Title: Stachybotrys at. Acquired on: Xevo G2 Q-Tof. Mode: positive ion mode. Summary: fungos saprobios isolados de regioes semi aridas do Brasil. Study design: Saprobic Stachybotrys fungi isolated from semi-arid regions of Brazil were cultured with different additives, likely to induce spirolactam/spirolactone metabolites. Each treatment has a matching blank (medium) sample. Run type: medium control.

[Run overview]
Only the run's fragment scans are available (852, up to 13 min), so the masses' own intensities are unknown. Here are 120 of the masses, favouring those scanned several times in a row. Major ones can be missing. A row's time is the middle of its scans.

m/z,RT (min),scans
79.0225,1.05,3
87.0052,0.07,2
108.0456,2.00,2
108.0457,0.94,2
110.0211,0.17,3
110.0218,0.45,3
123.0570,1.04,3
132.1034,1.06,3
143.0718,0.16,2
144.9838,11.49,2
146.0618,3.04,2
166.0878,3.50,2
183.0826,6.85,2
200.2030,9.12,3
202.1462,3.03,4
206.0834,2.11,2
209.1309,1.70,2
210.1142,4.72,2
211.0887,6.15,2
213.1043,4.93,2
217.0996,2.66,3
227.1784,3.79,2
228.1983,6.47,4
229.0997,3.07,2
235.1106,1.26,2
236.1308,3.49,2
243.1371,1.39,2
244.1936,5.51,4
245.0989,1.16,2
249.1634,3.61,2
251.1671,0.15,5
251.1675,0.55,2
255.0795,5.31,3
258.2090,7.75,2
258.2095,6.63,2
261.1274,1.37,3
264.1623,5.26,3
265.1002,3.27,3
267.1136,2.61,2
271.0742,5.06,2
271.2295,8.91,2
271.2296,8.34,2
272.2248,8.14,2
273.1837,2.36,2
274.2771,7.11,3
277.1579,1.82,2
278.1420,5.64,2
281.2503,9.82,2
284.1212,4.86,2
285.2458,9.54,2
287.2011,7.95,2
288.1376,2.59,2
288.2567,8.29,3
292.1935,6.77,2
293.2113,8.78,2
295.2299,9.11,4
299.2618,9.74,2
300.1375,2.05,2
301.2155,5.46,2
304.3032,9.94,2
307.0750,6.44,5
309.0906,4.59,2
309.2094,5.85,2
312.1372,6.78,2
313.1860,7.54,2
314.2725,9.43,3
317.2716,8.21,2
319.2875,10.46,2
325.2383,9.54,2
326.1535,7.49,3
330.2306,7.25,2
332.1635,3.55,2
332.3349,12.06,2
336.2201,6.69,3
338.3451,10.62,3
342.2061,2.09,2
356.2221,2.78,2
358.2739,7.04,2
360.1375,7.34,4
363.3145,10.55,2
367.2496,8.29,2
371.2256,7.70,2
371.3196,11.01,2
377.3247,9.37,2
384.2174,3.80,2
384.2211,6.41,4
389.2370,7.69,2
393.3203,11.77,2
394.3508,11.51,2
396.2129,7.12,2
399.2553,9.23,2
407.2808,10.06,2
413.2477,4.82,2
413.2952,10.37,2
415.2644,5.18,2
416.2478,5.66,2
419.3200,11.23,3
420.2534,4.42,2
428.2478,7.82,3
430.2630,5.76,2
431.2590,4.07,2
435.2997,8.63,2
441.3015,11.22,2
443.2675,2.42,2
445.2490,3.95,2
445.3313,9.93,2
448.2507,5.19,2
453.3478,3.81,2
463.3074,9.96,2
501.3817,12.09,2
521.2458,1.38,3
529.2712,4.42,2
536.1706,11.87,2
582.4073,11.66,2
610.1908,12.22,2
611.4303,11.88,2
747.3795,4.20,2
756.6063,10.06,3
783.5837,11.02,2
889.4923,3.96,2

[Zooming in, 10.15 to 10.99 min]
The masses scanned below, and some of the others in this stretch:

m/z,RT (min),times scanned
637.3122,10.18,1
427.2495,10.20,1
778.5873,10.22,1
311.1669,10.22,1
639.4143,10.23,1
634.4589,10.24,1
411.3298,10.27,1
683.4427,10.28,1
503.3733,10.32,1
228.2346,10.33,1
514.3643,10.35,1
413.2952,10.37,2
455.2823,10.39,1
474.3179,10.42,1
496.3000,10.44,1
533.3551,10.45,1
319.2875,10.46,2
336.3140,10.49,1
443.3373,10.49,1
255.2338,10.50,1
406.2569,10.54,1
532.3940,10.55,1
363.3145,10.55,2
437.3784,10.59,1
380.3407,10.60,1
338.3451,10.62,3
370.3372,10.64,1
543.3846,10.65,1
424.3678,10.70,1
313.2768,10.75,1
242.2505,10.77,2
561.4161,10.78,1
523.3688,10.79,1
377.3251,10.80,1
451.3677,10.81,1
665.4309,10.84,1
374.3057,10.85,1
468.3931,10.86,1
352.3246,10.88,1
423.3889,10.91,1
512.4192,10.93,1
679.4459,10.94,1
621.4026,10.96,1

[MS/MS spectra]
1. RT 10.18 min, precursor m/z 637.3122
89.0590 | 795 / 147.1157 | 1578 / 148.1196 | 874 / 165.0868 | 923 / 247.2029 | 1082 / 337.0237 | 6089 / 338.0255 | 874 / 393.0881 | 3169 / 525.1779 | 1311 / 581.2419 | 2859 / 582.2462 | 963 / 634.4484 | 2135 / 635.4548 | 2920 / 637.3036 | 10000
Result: Losses from the precursor: C4H8 to 581.2419. Small ions: 89.0590 C4H9O2+.

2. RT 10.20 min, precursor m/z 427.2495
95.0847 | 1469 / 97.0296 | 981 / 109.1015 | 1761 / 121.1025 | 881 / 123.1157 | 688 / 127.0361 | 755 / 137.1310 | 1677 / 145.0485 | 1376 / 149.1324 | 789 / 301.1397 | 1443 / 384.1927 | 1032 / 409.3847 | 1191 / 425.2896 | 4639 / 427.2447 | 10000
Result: Small ions: 149.1324 C11H17+, 109.1015 C8H13+, 95.0847 C7H11+.

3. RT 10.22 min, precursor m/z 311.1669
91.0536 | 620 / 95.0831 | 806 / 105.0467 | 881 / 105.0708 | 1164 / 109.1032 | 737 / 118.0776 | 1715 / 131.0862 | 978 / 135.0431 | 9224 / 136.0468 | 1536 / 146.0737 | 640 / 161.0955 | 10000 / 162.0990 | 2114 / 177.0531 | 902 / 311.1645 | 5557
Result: [M+H]+ of C20H22O3: Avobenzone, COc1ccc(C(=O)CC(=O)c2ccc(C(C)(C)C)cc2)cc1. Estimated probability 0.92. Likely class: Linear 1,3-diarylpropanoids.
Peaks:
- 91.0536: C7H7+
- 118.0776: C9H10+•
- 131.0862: C10H11+
- 135.0431: C8H7O2+ methylenedioxybenzyl or methoxybenzoyl
- 161.0955: C11H13O+
- 177.0531: C10H9O3+
- 311.1645: precursor
Possible structures for C20H22O3 [M+H]+ (probability):
- 0.92 Avobenzone, COc1ccc(C(=O)CC(=O)c2ccc(C(C)(C)C)cc2)cc1
- 0.08 something else

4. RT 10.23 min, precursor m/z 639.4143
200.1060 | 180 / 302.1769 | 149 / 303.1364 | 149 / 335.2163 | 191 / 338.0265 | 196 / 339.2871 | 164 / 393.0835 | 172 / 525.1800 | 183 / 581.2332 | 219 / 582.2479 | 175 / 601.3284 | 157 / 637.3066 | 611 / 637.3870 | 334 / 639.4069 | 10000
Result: Ion formula probably C33H60NaO10+. Another ion of the same compound would help confirm this.

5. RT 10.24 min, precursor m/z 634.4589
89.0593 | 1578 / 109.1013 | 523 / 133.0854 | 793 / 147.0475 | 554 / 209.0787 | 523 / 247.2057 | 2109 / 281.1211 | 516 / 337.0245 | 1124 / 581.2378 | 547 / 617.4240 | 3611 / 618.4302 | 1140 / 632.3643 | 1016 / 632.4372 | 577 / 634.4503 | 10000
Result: Tentatively Nonoxynol-9, CCCCCCCCCc1ccc(OCCOCCOCCOCCOCCOCCOCCOCCOCCO)cc1 (C33H60O10, [M+NH4]+). Estimated probability 0.58.
Peaks:
- 89.0593: C4H9O2+
- 109.1013: C8H13+
- 133.0854: C6H13O3+
- 247.2057: C17H27O+
- 281.1211: C11H21O8+
- 617.4240: C33H61O10+ loss of NH3
- 634.4503: precursor
Possible structures for C33H60O10 [M+NH4]+ (probability):
- 0.58 Nonoxynol-9, CCCCCCCCCc1ccc(OCCOCCOCCOCCOCCOCCOCCOCCOCCO)cc1
- 0.42 something else

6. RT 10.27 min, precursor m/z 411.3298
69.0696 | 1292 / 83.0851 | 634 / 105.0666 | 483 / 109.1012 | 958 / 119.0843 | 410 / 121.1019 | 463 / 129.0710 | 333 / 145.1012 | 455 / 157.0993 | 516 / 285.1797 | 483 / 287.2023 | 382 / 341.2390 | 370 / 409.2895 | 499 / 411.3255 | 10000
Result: Composition C28H43O2+; not identified further. A better scan would help confirm this.

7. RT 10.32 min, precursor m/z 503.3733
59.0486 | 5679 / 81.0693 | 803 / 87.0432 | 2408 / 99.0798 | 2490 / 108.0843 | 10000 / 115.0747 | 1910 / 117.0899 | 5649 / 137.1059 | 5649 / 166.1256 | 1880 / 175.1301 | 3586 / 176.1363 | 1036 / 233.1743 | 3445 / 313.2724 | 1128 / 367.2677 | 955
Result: Small ions: 87.0432 C4H7O2+, 81.0693 C6H9+, 59.0486 C3H7O+.

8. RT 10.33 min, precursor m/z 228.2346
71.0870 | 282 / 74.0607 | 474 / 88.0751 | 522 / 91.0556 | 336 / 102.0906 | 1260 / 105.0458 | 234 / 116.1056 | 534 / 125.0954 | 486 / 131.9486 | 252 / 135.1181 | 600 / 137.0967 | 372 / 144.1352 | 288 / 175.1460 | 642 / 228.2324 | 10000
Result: Likely formula C14H29NO ([M+H]+, ion C14H30NO+).

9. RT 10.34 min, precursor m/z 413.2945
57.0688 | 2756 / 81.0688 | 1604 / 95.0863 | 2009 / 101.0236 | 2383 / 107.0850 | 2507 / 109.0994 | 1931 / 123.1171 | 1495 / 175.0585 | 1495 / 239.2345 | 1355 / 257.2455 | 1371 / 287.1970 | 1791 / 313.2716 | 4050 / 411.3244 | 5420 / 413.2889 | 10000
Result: Small ions: 123.1171 C9H15+, 107.0850 C8H11+, 101.0236 C4H5O3+, 95.0863 C7H11+, 57.0688 C4H9+.

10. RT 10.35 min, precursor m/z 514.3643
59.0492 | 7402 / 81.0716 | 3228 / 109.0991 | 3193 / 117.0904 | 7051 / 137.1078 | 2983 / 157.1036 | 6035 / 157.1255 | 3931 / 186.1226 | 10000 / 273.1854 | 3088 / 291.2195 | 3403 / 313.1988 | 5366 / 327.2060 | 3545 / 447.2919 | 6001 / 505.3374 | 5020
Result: Small ions: 137.1078 C8H13N2+, 59.0492 C3H7O+.

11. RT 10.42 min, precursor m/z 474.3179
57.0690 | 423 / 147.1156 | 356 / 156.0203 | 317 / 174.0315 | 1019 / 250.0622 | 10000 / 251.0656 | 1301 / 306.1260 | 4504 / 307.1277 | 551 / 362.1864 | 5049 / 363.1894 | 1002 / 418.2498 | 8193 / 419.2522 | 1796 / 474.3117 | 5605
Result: Ion formula probably C28H45NO3P+. Estimated probability 0.72.
Peaks:
- 57.0690: C4H9+
- 174.0315: C6H9NO3P+
- 250.0622: C12H13NO3P+
- 306.1260: C16H21NO3P+
- 362.1864: C20H29NO3P+
- 418.2498: C24H37NO3P+ loss of C4H8
- 474.3117: precursor
Possible structures for C28H44NO3P [M+H]+ (probability):
- 0.18 CC(C)(C)c1ccc(OP(N)(=O)Oc2ccc(C(C)(C)C)cc2C(C)(C)C)c(C(C)(C)C)c1 (in silico)
- 0.82 something else

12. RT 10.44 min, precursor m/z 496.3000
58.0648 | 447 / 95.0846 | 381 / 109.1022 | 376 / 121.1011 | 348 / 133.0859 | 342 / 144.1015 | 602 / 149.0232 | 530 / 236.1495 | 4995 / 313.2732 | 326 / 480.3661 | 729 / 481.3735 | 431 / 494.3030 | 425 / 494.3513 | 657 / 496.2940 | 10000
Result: Ion formula probably C28H44NNaO3P+. Another ion of the same compound would help confirm this.

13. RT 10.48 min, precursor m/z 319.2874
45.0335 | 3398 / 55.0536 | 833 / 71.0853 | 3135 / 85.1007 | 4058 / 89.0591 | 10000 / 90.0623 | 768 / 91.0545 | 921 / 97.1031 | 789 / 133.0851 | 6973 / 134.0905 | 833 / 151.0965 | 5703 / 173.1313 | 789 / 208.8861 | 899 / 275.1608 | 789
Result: Tentatively Triethylene Glycol Monododecyl Ether, CCCCCCCCCCCCOCCOCCOCCO or a related isomer (C18H38O4, [M+H]+). Estimated probability 0.58.
Peaks:
- 45.0335: C2H5O+
- 55.0536: C4H7+
- 71.0853: C5H11+
- 85.1007: C6H13+
- 91.0545: C7H7+
- 151.0965: C6H15O4+
Possible structures for C18H38O4 [M+H]+ (probability):
- 0.22 Triethylene Glycol Monododecyl Ether, CCCCCCCCCCCCOCCOCCOCCO
- 0.78 something else

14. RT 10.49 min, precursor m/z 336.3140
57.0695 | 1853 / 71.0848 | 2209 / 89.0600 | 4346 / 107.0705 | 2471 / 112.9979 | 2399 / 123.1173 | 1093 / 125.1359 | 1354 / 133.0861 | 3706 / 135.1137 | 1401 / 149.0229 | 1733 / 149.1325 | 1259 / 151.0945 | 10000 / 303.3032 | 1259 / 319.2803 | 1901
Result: Elutes with scan 13, and the two masses fit one molecule, C18H38O4, as [M+H]+ there and [M+NH4]+ here. So this ion is probably C18H42NO4+.

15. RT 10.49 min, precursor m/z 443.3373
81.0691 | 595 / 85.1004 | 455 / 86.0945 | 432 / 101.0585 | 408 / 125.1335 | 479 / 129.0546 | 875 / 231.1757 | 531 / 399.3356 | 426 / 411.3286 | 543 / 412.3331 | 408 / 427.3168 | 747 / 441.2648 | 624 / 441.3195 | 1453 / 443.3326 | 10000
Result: Small ions: 85.1004 C6H13+, 81.0691 C6H9+.

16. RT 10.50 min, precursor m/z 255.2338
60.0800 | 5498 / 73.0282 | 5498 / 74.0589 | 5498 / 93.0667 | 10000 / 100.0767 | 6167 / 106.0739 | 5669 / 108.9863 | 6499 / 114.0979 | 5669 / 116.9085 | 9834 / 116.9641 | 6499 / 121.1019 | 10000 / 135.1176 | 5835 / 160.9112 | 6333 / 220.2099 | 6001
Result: Ion formula probably C16H31O2+. Some main peaks are unassigned, so the spectrum may be mixed.

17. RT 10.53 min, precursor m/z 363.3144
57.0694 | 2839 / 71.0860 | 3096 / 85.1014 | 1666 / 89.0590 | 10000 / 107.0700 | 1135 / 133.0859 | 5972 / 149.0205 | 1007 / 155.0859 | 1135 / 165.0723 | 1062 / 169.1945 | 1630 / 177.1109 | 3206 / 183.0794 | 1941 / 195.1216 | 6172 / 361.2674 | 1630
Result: Tentatively 3,6,9,12-Tetraoxatetracosan-1-ol, CCCCCCCCCCCCOCCOCCOCCOCCO or a related isomer (C20H42O5, [M+H]+). Estimated probability 0.50. Likely class: Organooxygen compounds.
Peaks:
- 57.0694: C4H9+
- 71.0860: C5H11+
- 85.1014: C6H13+
- 107.0700: C4H11O3+
- 169.1945: C12H25+
- 195.1216: C8H19O5+

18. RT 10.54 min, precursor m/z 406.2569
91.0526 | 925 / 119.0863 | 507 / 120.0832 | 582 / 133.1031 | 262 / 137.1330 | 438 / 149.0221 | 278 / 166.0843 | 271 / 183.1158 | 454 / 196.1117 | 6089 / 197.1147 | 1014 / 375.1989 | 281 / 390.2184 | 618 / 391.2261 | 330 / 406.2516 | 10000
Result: Likely diAMS, CC(C)(c1ccccc1)c1ccc(Nc2ccc(C(C)(C)c3ccccc3)cc2)cc1 (C30H31N, [M+H]+). Estimated probability 0.78.
Peaks:
- 119.0863: C9H11+
- 137.1330: C10H17+
- 183.1158: C14H15+
- 196.1117: C14H14N+
- 390.2184: C29H28N+ loss of CH4
- 406.2516: precursor
Possible structures for C30H31N [M+H]+ (probability):
- 0.78 diAMS, CC(C)(c1ccccc1)c1ccc(Nc2ccc(C(C)(C)c3ccccc3)cc2)cc1
- 0.22 something else

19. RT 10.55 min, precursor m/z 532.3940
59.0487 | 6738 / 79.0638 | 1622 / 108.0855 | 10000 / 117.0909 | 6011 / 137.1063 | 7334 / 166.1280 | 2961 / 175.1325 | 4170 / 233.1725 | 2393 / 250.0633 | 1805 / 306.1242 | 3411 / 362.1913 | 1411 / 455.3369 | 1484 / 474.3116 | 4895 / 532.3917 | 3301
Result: Small ions: 59.0487 C3H7O+.

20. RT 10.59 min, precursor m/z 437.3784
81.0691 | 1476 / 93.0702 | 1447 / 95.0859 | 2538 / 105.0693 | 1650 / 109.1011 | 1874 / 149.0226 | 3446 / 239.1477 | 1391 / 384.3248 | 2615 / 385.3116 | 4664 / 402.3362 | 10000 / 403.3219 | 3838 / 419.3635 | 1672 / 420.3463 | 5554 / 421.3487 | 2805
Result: Ion formula probably C26H49N2O3+. A better scan would help confirm this. Estimated probability 0.88.
Peaks:
- 81.0691: C6H9+
- 93.0702: C7H9+
- 95.0859: C7H11+
- 105.0693: C8H9+
- 109.1011: C8H13+
- 149.0226: C8H5O3+
- 384.3248: C26H42NO+ loss of 2 H2O + NH3
- 402.3362: C26H44NO2+ loss of H2O + NH3
- 419.3635: C26H47N2O2+ loss of H2O
- 420.3463: C26H46NO3+ loss of NH3

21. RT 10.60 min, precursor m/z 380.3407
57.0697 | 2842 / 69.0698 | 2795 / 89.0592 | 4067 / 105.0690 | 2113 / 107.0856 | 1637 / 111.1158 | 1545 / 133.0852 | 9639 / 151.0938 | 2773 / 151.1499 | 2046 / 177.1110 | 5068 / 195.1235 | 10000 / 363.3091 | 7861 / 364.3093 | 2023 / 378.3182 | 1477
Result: Comes out with scan 17, and together they fit one molecule, C20H42O5, as [M+H]+ there and [M+NH4]+ here. Tentatively 3,6,9,12-Tetraoxatetracosan-1-ol, CCCCCCCCCCCCOCCOCCOCCOCCO or a related isomer (C20H42O5, [M+NH4]+). Estimated probability 0.52. Likely class: Organooxygen compounds.
Peaks:
- 57.0697: C4H9+
- 69.0698: C5H9+
- 105.0690: C8H9+
- 107.0856: C8H11+
- 111.1158: C8H15+
- 195.1235: C8H19O5+
- 363.3091: C20H43O5+ loss of NH3

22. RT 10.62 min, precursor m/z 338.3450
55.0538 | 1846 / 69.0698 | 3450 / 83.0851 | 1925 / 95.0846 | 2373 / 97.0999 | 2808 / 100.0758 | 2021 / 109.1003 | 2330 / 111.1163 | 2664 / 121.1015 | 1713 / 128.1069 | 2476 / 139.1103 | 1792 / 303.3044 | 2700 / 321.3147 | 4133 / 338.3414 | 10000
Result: Likely formula C22H43NO ([M+H]+, ion C22H44NO+). Estimated probability 0.97.
Peaks:
- 55.0538: C4H7+
- 69.0698: C5H9+
- 83.0851: C6H11+
- 95.0846: C7H11+
- 97.0999: C7H13+
- 100.0758: C5H10NO+
- 109.1003: C8H13+
- 111.1163: C8H15+
- 121.1015: C9H13+
- 128.1069: C7H14NO+
- 139.1103: C9H15O+
- 303.3044: C22H39+ loss of H2O + NH3
- 321.3147: C22H41O+ loss of NH3
- 338.3414: precursor

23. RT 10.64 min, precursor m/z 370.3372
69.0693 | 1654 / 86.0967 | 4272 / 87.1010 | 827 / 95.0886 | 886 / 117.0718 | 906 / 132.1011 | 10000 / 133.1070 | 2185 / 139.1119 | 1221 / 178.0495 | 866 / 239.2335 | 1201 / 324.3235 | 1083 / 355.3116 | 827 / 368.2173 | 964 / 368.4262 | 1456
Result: Ion formula probably C22H44NO3+. Estimated probability 0.84.
Peaks:
- 69.0693: C5H9+
- 86.0967: C5H12N+
- 132.1011: C6H14NO2+
- 139.1119: C9H15O+
- 324.3235: C21H42NO+ loss of CH2O2

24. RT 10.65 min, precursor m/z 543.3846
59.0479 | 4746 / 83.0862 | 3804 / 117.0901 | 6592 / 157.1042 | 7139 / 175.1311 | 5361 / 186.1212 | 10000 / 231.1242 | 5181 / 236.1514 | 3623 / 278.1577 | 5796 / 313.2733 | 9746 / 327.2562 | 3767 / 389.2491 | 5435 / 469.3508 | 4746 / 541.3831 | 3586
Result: Small ions: 83.0862 C6H11+.

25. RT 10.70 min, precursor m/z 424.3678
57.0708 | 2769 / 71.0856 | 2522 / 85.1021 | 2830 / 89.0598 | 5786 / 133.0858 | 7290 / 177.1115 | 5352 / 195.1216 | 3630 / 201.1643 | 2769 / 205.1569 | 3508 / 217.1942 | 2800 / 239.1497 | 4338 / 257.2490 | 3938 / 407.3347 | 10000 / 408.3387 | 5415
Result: Tentatively Laureth-5, CCCCCCCCCCCCOCCOCCOCCOCCOCCO or a related isomer (C22H46O6, [M+NH4]+). Estimated probability 0.58.
Peaks:
- 57.0708: C4H9+
- 71.0856: C5H11+
- 85.1021: C6H13+
- 195.1216: C8H19O5+
- 201.1643: C15H21+
- 205.1569: C14H21O+
- 217.1942: C16H25+
- 239.1497: C10H23O6+
- 407.3347: C22H47O6+ loss of NH3
Possible structures for C22H46O6 [M+NH4]+ (probability):
- 0.35 Laureth-5, CCCCCCCCCCCCOCCOCCOCCOCCOCCO
- 0.65 something else

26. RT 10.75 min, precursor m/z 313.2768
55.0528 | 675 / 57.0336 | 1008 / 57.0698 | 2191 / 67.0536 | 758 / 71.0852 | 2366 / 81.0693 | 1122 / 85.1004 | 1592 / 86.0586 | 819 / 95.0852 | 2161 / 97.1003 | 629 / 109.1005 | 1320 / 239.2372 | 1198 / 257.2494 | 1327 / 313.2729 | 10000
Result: Likely the lipid MG 16:0 (C19H38O4, [M+H-H2O]+). Estimated probability 0.80.
Peaks:
- 57.0336: C3H5O+
- 57.0698: C4H9+
- 67.0536: C5H7+
- 71.0852: C5H11+
- 81.0693: C6H9+
- 85.1004: C6H13+
- 95.0852: C7H11+
- 97.1003: C7H13+
- 109.1005: C8H13+
- 239.2372: C16H31O+ loss of C3H6O2
- 313.2729: precursor

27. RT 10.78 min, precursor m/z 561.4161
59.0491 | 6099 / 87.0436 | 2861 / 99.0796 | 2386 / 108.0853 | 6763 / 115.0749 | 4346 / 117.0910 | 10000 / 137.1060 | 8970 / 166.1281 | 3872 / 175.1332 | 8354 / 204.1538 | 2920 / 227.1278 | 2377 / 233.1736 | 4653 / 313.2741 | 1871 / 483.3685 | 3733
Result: Small ions: 87.0436 C4H7O2+, 59.0491 C3H7O+.

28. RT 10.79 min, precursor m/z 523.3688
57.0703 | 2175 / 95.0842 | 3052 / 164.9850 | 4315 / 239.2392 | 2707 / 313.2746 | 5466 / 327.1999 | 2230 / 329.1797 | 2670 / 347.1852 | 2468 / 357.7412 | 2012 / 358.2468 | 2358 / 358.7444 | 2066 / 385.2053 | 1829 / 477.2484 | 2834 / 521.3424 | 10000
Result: Likely siloxane background ion. A better scan would help confirm this. Estimated probability 0.82.

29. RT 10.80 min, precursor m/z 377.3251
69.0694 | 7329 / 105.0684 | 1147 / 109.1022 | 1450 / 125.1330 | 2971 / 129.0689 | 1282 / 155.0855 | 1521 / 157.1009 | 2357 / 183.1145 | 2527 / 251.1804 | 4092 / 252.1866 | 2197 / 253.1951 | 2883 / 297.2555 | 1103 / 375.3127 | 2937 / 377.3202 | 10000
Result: Ion formula probably C28H41+. Estimated probability 0.81.
Peaks:
- 69.0694: C5H9+
- 125.1330: C9H17+
- 129.0689: C10H9+
- 155.0855: C12H11+
- 157.1009: C12H13+
- 251.1804: C19H23+
- 252.1866: C19H24+•
- 253.1951: C19H25+
- 297.2555: C22H33+ loss of C6H8
- 377.3202: precursor
Possible structures (probability):
- 0.10 5,6-Epoxyergosterol, CC(C)C(C)C=CC(C)C1CCC2C3=CC4OC45CC(O)CCC5(C)C3CCC21C as [M+H-2H2O]+
- 0.07 Cc1c2c(cc3c1CCC1(C)C3CCC1C(C)C=CC(C)C(C)C)CCC=C2 as [M+H]+
- 0.04 CC(C)C(C)C=CC(C)C1CCC2C3=C(C(O)CC21C)C1(C)CCC(O)CC1=CC3 as [M+H-2H2O]+
- 0.79 something else

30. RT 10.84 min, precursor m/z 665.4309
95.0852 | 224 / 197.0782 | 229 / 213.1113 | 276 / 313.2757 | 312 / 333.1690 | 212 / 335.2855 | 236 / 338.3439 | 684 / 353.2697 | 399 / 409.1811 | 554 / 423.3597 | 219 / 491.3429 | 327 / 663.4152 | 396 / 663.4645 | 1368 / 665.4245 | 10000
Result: Small ions: 95.0852 C7H11+.

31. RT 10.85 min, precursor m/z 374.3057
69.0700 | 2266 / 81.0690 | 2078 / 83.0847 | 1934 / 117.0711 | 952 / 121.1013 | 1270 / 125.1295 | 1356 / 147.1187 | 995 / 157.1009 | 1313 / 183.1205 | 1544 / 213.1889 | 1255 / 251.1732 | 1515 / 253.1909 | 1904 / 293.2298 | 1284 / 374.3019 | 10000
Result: Composition C22H41NNaO2+; not identified further. Another ion of the same compound would help confirm this.

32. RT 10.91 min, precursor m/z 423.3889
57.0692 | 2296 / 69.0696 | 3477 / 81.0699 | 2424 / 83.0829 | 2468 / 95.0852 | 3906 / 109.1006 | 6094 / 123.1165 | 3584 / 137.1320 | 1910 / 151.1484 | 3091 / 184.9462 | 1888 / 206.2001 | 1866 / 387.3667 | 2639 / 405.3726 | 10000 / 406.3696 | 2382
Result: Formula candidates: C27H51O3+, score 0.35. Losses from the precursor: H2O to 405.3726. Small ions: 151.1484 C11H19+, 137.1320 C10H17+, 123.1165 C9H15+, 109.1006 C8H13+, 95.0852 C7H11+, 81.0699 C6H9+, 69.0696 C5H9+, 57.0692 C4H9+.

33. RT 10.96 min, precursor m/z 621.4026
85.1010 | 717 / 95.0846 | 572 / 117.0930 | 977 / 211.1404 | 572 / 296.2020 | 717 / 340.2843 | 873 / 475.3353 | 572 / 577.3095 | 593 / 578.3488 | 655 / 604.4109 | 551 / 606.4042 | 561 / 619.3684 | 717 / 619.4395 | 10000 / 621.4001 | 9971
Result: Small ions: 95.0846 C7H11+, 85.1010 C6H13+.

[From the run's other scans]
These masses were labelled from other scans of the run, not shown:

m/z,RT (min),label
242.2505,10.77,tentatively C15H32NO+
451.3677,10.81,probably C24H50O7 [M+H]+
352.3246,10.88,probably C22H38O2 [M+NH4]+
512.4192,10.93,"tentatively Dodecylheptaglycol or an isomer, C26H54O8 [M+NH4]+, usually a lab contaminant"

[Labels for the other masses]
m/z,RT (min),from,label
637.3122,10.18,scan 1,no label
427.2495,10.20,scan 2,no label
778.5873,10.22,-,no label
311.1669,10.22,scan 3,"Avobenzone, C20H22O3 [M+H]+"
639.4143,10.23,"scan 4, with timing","probably [M+Na]+ of the molecule that gives 634.4589 (tentatively Nonoxynol-9), usually a lab contaminant"
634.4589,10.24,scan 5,"tentatively Nonoxynol-9, C33H60O10 [M+NH4]+, usually a lab contaminant"
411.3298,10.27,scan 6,probably C28H43O2+
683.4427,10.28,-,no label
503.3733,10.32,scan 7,no label
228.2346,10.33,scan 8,probably C14H29NO [M+H]+
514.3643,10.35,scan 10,no label
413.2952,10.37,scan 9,no label
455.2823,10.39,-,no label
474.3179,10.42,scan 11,tentatively C28H45NO3P+
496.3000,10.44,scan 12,tentatively C28H44NNaO3P+
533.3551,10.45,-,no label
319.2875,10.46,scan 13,"tentatively Triethylene Glycol Monododecyl Ether or an isomer, C18H38O4 [M+H]+, usually a lab contaminant"
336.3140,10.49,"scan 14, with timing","probably [M+NH4]+ of the molecule that gives 319.2875 (tentatively Triethylene Glycol Monododecyl Ether or an isomer), usually a lab contaminant"
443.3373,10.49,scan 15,no label
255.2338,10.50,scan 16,tentatively C16H31O2+ (the spectrum may be mixed)
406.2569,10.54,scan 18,"likely diAMS, C30H31N [M+H]+, usually a lab contaminant"
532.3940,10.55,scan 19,no label
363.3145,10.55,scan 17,"tentatively 3,6,9,12-Tetraoxatetracosan-1-ol or an isomer, C20H42O5 [M+H]+, usually a lab contaminant"
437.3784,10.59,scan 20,tentatively C26H49N2O3+
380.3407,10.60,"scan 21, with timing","probably [M+NH4]+ of the molecule that gives 363.3145 (tentatively 3,6,9,12-Tetraoxatetracosan-1-ol or an isomer), usually a lab contaminant"
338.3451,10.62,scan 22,probably C22H43NO [M+H]+
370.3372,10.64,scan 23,tentatively C22H44NO3+
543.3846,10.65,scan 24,no label
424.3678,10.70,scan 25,"tentatively Laureth-5 or an isomer, C22H46O6 [M+NH4]+, usually a lab contaminant"
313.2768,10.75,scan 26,"likely MG 16:0, C19H38O4 [M+H-H2O]+"
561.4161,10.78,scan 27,no label
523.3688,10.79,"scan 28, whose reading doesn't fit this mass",no label
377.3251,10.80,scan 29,tentatively C28H41+
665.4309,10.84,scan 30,no label
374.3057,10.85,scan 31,probably C22H41NNaO2+
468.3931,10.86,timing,probably [M+NH4]+ of the molecule that gives 451.3677 (C24H50O7)
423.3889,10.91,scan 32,no label
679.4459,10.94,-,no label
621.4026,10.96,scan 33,no label

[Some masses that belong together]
- At 10.24 min, 2 masses probably come from one molecule, tentatively Nonoxynol-9 (C33H60O10), usually a lab contaminant: 634.4589 [M+NH4]+ and 639.4143 [M+Na]+.
- At 10.46 min, 2 masses probably come from one molecule, tentatively Triethylene Glycol Monododecyl Ether or an isomer (C18H38O4), usually a lab contaminant: 319.2875 [M+H]+ and 336.3140 [M+NH4]+.
- At 10.55 min, 2 masses probably come from one molecule, tentatively 3,6,9,12-Tetraoxatetracosan-1-ol or an isomer (C20H42O5), usually a lab contaminant: 363.3145 [M+H]+ and 380.3407 [M+NH4]+.
- At 10.81 min, 2 masses probably come from one molecule, C24H50O7: 451.3677 [M+H]+ and 468.3931 [M+NH4]+.